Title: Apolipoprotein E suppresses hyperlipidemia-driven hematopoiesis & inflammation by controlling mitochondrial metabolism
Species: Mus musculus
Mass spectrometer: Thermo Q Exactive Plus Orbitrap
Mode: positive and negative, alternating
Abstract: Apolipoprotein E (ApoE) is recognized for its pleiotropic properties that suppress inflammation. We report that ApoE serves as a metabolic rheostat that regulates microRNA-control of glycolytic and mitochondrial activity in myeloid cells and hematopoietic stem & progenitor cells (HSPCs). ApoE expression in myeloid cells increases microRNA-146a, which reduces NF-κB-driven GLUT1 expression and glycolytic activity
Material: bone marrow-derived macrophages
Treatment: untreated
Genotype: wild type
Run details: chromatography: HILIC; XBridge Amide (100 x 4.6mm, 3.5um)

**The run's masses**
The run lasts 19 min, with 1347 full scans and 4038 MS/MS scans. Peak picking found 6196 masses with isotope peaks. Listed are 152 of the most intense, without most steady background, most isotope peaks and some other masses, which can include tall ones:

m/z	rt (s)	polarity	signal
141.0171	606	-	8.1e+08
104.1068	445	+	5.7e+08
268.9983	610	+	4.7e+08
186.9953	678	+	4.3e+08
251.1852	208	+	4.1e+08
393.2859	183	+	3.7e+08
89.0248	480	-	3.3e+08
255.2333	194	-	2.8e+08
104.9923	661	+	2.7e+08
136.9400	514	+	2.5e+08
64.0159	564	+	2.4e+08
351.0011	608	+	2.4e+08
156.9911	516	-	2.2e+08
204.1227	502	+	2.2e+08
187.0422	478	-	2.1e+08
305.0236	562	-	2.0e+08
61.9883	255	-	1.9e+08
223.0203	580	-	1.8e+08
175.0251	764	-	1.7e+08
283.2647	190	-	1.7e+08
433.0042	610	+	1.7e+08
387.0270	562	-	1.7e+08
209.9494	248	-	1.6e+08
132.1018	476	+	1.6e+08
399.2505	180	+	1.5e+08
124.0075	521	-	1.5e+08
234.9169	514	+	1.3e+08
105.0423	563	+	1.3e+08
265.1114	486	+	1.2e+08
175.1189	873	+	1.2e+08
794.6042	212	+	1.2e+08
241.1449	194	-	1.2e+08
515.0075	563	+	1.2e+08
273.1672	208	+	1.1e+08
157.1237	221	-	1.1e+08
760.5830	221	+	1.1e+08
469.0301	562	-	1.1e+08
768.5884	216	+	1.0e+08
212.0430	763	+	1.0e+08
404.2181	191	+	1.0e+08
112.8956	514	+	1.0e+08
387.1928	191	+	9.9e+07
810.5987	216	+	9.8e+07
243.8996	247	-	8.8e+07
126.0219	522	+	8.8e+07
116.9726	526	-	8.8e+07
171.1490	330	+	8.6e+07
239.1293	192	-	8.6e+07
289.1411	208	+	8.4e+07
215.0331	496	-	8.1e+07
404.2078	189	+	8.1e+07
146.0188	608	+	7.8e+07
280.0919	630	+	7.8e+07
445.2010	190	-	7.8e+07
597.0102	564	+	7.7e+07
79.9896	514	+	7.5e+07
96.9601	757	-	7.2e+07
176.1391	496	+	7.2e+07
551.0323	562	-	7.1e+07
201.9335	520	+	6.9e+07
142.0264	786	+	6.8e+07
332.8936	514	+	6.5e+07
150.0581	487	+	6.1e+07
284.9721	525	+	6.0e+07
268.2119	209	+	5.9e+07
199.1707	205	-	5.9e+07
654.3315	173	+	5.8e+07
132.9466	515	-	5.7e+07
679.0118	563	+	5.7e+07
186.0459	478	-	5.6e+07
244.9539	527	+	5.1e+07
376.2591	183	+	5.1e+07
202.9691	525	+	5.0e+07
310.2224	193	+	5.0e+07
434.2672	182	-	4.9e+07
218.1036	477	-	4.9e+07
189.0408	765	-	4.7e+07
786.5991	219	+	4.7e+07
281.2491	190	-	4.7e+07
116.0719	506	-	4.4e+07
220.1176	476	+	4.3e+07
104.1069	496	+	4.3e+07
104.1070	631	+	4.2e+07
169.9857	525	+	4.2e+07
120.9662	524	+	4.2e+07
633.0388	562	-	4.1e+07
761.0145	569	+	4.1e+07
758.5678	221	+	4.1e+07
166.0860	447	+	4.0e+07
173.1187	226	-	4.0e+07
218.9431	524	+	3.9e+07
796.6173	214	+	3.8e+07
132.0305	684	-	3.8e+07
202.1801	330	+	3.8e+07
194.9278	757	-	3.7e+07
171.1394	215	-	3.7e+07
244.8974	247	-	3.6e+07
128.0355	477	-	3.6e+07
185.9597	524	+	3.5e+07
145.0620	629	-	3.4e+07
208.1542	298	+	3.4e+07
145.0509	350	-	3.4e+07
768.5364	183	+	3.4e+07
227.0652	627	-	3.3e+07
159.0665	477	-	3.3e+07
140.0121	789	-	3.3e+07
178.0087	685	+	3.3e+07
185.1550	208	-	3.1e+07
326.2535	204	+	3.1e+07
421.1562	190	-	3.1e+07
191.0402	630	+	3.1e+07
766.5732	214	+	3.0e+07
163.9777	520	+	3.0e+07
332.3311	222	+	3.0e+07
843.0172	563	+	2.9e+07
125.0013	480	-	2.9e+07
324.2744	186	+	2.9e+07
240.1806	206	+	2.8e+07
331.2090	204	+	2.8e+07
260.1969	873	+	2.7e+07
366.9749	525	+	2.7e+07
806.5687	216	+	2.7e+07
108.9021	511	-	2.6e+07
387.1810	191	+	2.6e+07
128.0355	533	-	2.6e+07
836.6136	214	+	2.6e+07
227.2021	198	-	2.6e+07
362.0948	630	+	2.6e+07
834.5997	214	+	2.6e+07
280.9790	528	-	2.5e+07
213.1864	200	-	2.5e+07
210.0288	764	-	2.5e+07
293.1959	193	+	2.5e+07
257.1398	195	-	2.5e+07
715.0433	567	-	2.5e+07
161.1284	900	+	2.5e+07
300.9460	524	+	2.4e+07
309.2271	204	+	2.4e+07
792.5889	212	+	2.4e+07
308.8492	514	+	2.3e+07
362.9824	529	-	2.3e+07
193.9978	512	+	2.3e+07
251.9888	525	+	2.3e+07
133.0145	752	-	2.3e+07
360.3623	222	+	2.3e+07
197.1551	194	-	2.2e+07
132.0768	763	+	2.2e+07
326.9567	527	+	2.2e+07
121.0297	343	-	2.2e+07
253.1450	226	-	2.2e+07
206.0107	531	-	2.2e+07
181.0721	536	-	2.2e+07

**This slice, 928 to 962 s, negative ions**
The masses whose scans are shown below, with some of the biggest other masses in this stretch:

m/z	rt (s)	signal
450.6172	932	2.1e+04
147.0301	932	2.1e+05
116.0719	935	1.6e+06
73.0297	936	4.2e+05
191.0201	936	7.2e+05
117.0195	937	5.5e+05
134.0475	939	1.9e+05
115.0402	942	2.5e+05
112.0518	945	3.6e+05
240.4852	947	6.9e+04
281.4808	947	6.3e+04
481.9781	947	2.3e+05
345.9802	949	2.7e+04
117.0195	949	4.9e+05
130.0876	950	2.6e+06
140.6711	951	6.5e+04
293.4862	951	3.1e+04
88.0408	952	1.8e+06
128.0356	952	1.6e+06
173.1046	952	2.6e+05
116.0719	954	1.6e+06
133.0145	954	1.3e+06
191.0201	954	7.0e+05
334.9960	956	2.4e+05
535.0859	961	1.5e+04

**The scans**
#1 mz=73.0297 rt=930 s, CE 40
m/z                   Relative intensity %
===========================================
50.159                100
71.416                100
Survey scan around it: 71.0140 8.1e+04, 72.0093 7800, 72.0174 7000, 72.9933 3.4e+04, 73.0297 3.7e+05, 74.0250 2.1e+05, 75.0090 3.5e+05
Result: Composition C3H5O2-; not identified further. May be an in-source fragment. Some main peaks are unassigned, so the spectrum may be mixed.

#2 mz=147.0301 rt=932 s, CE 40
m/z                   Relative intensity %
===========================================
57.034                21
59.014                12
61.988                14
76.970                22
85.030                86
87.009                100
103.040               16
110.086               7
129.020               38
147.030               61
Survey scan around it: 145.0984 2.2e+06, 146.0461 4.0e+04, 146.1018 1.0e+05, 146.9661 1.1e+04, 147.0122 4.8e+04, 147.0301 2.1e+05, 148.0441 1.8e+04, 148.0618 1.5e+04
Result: Composition C5H7O5-; not identified further.
Assigned peaks:
- 57.034 C3H5O- (C2H2O4 lost)
- 59.014 C2H3O2- (C3H4O3 lost)
- 85.030 C4H5O2- (CH2O3 lost)
- 87.009 C3H3O3- (C2H4O2 lost)
- 103.040 C4H7O3- (CO2 lost)
- 129.020 C5H5O4- (H2O lost)
- 147.030 C5H7O5- precursor

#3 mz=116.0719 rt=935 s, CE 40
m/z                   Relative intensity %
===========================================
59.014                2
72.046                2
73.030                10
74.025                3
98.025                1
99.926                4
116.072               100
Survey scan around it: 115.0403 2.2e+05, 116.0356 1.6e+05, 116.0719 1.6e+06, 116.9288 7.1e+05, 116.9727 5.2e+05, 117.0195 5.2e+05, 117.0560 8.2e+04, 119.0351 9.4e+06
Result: Composition C5H10NO2-; not identified further. Class: Carboxylic acids and derivatives.
Assigned peaks:
- 59.014 C2H3O2- (C3H7N lost)
- 72.046 C3H6NO- (C2H4O lost)
- 73.030 C3H5O2- (C2H5N lost)
- 74.025 C2H4NO2- (C3H6 lost)
- 116.072 C5H10NO2- precursor

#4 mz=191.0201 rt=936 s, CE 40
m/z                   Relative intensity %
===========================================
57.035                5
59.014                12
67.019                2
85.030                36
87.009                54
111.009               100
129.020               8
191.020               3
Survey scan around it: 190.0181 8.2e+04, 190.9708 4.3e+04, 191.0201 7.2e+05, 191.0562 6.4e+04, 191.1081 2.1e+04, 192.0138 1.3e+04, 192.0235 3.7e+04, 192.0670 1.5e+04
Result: [M-H]-, C6H8O7, O=C(O)CC(O)(CC(=O)O)C(=O)O, Citric acid [level 2] Regioisomers cannot be ruled out by MS2. (Organic acids and derivatives > Carboxylic acids and derivatives).
Assigned peaks:
- 57.035 C3H5O-
- 59.014 C2H3O2- acetate or sugar cross-ring ion
- 67.019 C4H3O-
- 85.030 C4H5O2-
- 87.009 C3H3O3-
- 111.009 C5H3O3- (CH4O4 lost)
- 129.020 C5H5O4- (CH2O3 lost)
- 191.020 C6H7O7- precursor

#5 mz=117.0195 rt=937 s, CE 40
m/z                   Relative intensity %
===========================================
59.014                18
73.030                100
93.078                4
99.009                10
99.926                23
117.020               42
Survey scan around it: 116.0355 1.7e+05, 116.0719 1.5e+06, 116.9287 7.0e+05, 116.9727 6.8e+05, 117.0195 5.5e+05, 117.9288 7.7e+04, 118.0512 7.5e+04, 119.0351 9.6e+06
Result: Composition C4H5O4-; not identified further.
Assigned peaks:
- 59.014 C2H3O2- (C2H2O2 lost)
- 73.030 C3H5O2- (CO2 lost)
- 99.009 C4H3O3- (H2O lost)
- 117.020 C4H5O4- precursor

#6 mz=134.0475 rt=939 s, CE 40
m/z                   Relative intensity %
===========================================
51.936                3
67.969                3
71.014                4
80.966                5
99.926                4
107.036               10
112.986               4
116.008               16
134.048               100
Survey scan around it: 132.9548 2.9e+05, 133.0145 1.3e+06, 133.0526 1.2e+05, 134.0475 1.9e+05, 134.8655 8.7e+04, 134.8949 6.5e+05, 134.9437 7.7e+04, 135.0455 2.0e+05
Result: Composition C5H4N5-; not identified further.

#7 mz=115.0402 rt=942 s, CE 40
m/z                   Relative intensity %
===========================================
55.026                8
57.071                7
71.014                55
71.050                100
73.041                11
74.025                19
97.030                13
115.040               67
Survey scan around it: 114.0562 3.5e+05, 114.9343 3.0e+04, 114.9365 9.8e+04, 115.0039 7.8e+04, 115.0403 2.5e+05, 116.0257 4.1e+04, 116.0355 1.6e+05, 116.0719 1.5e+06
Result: C5H7O3-; most likely C5H8O3 as [M-H]-. No structure assigned.
Assigned peaks:
- 71.014 C3H3O2- (C2H4O lost)
- 71.050 C4H7O- (CO2 lost)
- 97.030 C5H5O2- (H2O lost)
- 115.040 C5H7O3- precursor
Candidates for C5H8O3 [M-H]-, with the chance of each:
- 5-oxopentanoate, O=CCCCC(=O)O: 0.27
- none of these: 0.73

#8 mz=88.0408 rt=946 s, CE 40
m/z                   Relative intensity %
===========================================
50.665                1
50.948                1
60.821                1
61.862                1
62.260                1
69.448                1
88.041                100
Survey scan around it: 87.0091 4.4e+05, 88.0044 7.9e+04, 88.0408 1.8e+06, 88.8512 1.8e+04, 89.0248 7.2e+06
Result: Composition C3H6NO2-; not identified further. May be an in-source fragment.

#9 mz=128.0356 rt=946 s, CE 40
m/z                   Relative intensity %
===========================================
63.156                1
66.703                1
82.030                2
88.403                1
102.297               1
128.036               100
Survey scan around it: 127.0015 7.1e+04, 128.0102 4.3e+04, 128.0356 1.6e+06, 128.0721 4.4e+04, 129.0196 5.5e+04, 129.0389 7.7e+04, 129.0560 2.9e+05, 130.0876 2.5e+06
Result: Composition C5H6NO3-; not identified further. This scan alone may not settle the call.

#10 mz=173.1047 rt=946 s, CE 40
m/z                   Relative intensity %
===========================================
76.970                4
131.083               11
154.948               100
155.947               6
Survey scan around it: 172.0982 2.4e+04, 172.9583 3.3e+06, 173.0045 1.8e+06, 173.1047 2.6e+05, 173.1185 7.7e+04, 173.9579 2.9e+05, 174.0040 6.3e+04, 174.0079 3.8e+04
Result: Best ion formula, uncertain: C6H13N4O2-. This scan alone may not settle the call. Some main peaks are unassigned, so the spectrum may be mixed. The spectrum may be mixed.

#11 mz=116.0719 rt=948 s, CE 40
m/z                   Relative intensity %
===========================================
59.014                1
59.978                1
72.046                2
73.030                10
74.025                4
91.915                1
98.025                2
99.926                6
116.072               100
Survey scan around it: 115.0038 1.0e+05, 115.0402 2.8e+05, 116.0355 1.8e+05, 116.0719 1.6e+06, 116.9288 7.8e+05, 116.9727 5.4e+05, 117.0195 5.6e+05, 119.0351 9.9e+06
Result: Composition C5H10NO2-; not identified further. Class: Carboxylic acids and derivatives.
Assigned peaks:
- 59.014 C2H3O2- (C3H7N lost)
- 72.046 C3H6NO- (C2H4O lost)
- 73.030 C3H5O2- (C2H5N lost)
- 74.025 C2H4NO2- (C3H6 lost)
- 116.072 C5H10NO2- precursor

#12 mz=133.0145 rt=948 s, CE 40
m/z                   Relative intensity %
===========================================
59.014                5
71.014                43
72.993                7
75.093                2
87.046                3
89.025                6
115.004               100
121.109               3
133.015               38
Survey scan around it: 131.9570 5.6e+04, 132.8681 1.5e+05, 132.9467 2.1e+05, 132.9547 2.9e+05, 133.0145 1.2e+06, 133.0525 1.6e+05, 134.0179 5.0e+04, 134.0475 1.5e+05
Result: Composition C4H5O5-; not identified further. Class: Hydroxy acids and derivatives.
Assigned peaks:
- 59.014 C2H3O2- (C2H2O3 lost)
- 71.014 C3H3O2- (CH2O3 lost)
- 72.993 C2HO3- (C2H4O2 lost)
- 89.025 C3H5O3- (CO2 lost)
- 115.004 C4H3O4- (H2O lost)
- 133.015 C4H5O5- precursor

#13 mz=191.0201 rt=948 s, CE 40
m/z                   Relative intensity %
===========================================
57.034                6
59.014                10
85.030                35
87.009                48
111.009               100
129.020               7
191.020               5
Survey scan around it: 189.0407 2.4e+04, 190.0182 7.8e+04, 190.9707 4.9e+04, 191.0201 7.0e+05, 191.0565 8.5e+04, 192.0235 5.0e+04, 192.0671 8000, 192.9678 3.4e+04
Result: [M-H]- of Citric acid (C6H8O7); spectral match. OC(=O)CC(O)(CC(=O)O)C(=O)O Isomers are not excluded. Belongs to Organic acids and derivatives > Carboxylic acids and derivatives.
Assigned peaks:
- 57.034 C3H5O-
- 59.014 C2H3O2- acetate or sugar cross-ring ion
- 85.030 C4H5O2-
- 87.009 C3H3O3-
- 111.009 C5H3O3- (CH4O4 lost)
- 129.020 C5H5O4- (CH2O3 lost)
- 191.020 C6H7O7- precursor

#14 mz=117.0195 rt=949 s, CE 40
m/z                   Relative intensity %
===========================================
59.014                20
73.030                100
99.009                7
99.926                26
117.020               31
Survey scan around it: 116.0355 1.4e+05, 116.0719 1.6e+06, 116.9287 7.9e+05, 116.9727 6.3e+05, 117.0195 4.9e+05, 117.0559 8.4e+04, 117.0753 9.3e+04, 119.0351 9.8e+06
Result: Composition C4H5O4-; not identified further.
Assigned peaks:
- 59.014 C2H3O2- (C2H2O2 lost)
- 73.030 C3H5O2- (CO2 lost)
- 99.009 C4H3O3- (H2O lost)
- 117.020 C4H5O4- precursor

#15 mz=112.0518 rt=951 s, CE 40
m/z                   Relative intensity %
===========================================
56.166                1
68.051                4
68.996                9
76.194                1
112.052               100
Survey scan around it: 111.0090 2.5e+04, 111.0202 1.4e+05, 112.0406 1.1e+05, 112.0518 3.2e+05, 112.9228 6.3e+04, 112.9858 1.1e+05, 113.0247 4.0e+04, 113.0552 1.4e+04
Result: C4H6N3O-; most likely C4H7N3O as [M-H]-. No structure assigned.

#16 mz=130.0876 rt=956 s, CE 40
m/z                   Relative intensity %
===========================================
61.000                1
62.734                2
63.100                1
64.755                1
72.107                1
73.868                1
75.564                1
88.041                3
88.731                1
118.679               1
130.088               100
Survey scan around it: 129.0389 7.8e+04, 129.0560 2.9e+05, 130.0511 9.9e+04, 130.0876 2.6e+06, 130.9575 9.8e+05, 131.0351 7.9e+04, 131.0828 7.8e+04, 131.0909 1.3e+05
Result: Composition C6H12NO2-; not identified further. This scan alone may not settle the call.

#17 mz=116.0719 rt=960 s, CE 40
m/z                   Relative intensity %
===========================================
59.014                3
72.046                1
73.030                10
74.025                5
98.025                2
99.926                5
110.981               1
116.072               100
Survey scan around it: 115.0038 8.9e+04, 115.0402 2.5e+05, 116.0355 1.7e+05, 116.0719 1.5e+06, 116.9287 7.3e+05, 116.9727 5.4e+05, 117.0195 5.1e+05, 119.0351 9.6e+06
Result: Composition C5H10NO2-; not identified further. Class: Carboxylic acids and derivatives.
Assigned peaks:
- 59.014 C2H3O2- (C3H7N lost)
- 72.046 C3H6NO- (C2H4O lost)
- 73.030 C3H5O2- (C2H5N lost)
- 74.025 C2H4NO2- (C3H6 lost)
- 116.072 C5H10NO2- precursor

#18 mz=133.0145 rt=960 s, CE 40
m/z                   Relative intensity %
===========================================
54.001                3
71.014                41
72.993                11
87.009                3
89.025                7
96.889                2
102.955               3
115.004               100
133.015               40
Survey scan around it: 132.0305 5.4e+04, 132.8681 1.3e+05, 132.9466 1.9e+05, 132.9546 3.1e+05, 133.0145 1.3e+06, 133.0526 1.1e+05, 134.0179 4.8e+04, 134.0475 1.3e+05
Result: Neutral formula C4H6O5 ([M-H]-); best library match Malic acid, SMILES O=C(O)CC(O)C(=O)O. Compound class: Hydroxy acids and derivatives.
Assigned peaks:
- 71.014 C3H3O2- (CH2O3 lost)
- 72.993 C2HO3- (C2H4O2 lost)
- 87.009 C3H3O3- (CH2O2 lost)
- 89.025 C3H5O3- (CO2 lost)
- 115.004 C4H3O4- (H2O lost)
- 133.015 C4H5O5- precursor

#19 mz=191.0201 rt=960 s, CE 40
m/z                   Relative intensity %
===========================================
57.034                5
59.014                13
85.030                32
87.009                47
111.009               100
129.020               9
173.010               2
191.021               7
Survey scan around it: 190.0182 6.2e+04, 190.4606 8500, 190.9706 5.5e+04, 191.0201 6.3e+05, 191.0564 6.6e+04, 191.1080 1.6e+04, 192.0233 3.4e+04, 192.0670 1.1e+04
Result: Neutral formula C6H8O7 ([M-H]-); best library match Citric acid, SMILES O=C(O)CC(O)(CC(=O)O)C(=O)O.
Assigned peaks:
- 57.034 C3H5O-
- 59.014 C2H3O2- acetate or sugar cross-ring ion
- 85.030 C4H5O2-
- 87.009 C3H3O3-
- 111.009 C5H3O3- (CH4O4 lost)
- 129.020 C5H5O4- (CH2O3 lost)
- 191.021 C6H7O7- precursor

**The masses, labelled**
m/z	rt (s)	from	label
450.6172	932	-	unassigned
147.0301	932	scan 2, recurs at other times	C5H7O5- (perhaps background, or a peak's tail)
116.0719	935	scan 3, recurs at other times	C5H10NO2- (perhaps background, or a peak's tail)
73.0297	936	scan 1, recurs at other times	probably C3H5O2- (the spectrum may be mixed) (perhaps background, or a peak's tail)
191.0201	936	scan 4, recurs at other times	putatively Citric acid, C6H8O7 [M-H]- (perhaps background, or a peak's tail)
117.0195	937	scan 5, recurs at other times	C4H5O4- (perhaps background, or a peak's tail)
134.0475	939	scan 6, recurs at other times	probably C5H4N5- (perhaps background, or a peak's tail)
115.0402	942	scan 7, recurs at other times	probably C5H8O3 [M-H]- (perhaps background, or a peak's tail)
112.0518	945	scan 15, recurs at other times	probably C4H7N3O [M-H]- (perhaps background, or a peak's tail)
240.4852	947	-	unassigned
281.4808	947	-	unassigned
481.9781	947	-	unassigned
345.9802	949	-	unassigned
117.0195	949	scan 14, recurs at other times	C4H5O4- (perhaps background, or a peak's tail)
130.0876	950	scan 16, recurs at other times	probably C6H12NO2- (perhaps background, or a peak's tail)
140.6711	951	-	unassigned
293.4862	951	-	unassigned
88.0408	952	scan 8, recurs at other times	probably C3H6NO2- (perhaps background, or a peak's tail)
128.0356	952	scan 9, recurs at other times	probably C5H6NO3- (perhaps background, or a peak's tail)
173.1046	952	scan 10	tentatively C6H13N4O2- (the spectrum may be mixed)
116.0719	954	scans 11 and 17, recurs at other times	C5H10NO2- (perhaps background, or a peak's tail)
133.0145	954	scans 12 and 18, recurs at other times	putatively Malic acid, C4H6O5 [M-H]- (perhaps background, or a peak's tail)
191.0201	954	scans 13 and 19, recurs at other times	putatively Citric acid, C6H8O7 [M-H]- (perhaps background, or a peak's tail)
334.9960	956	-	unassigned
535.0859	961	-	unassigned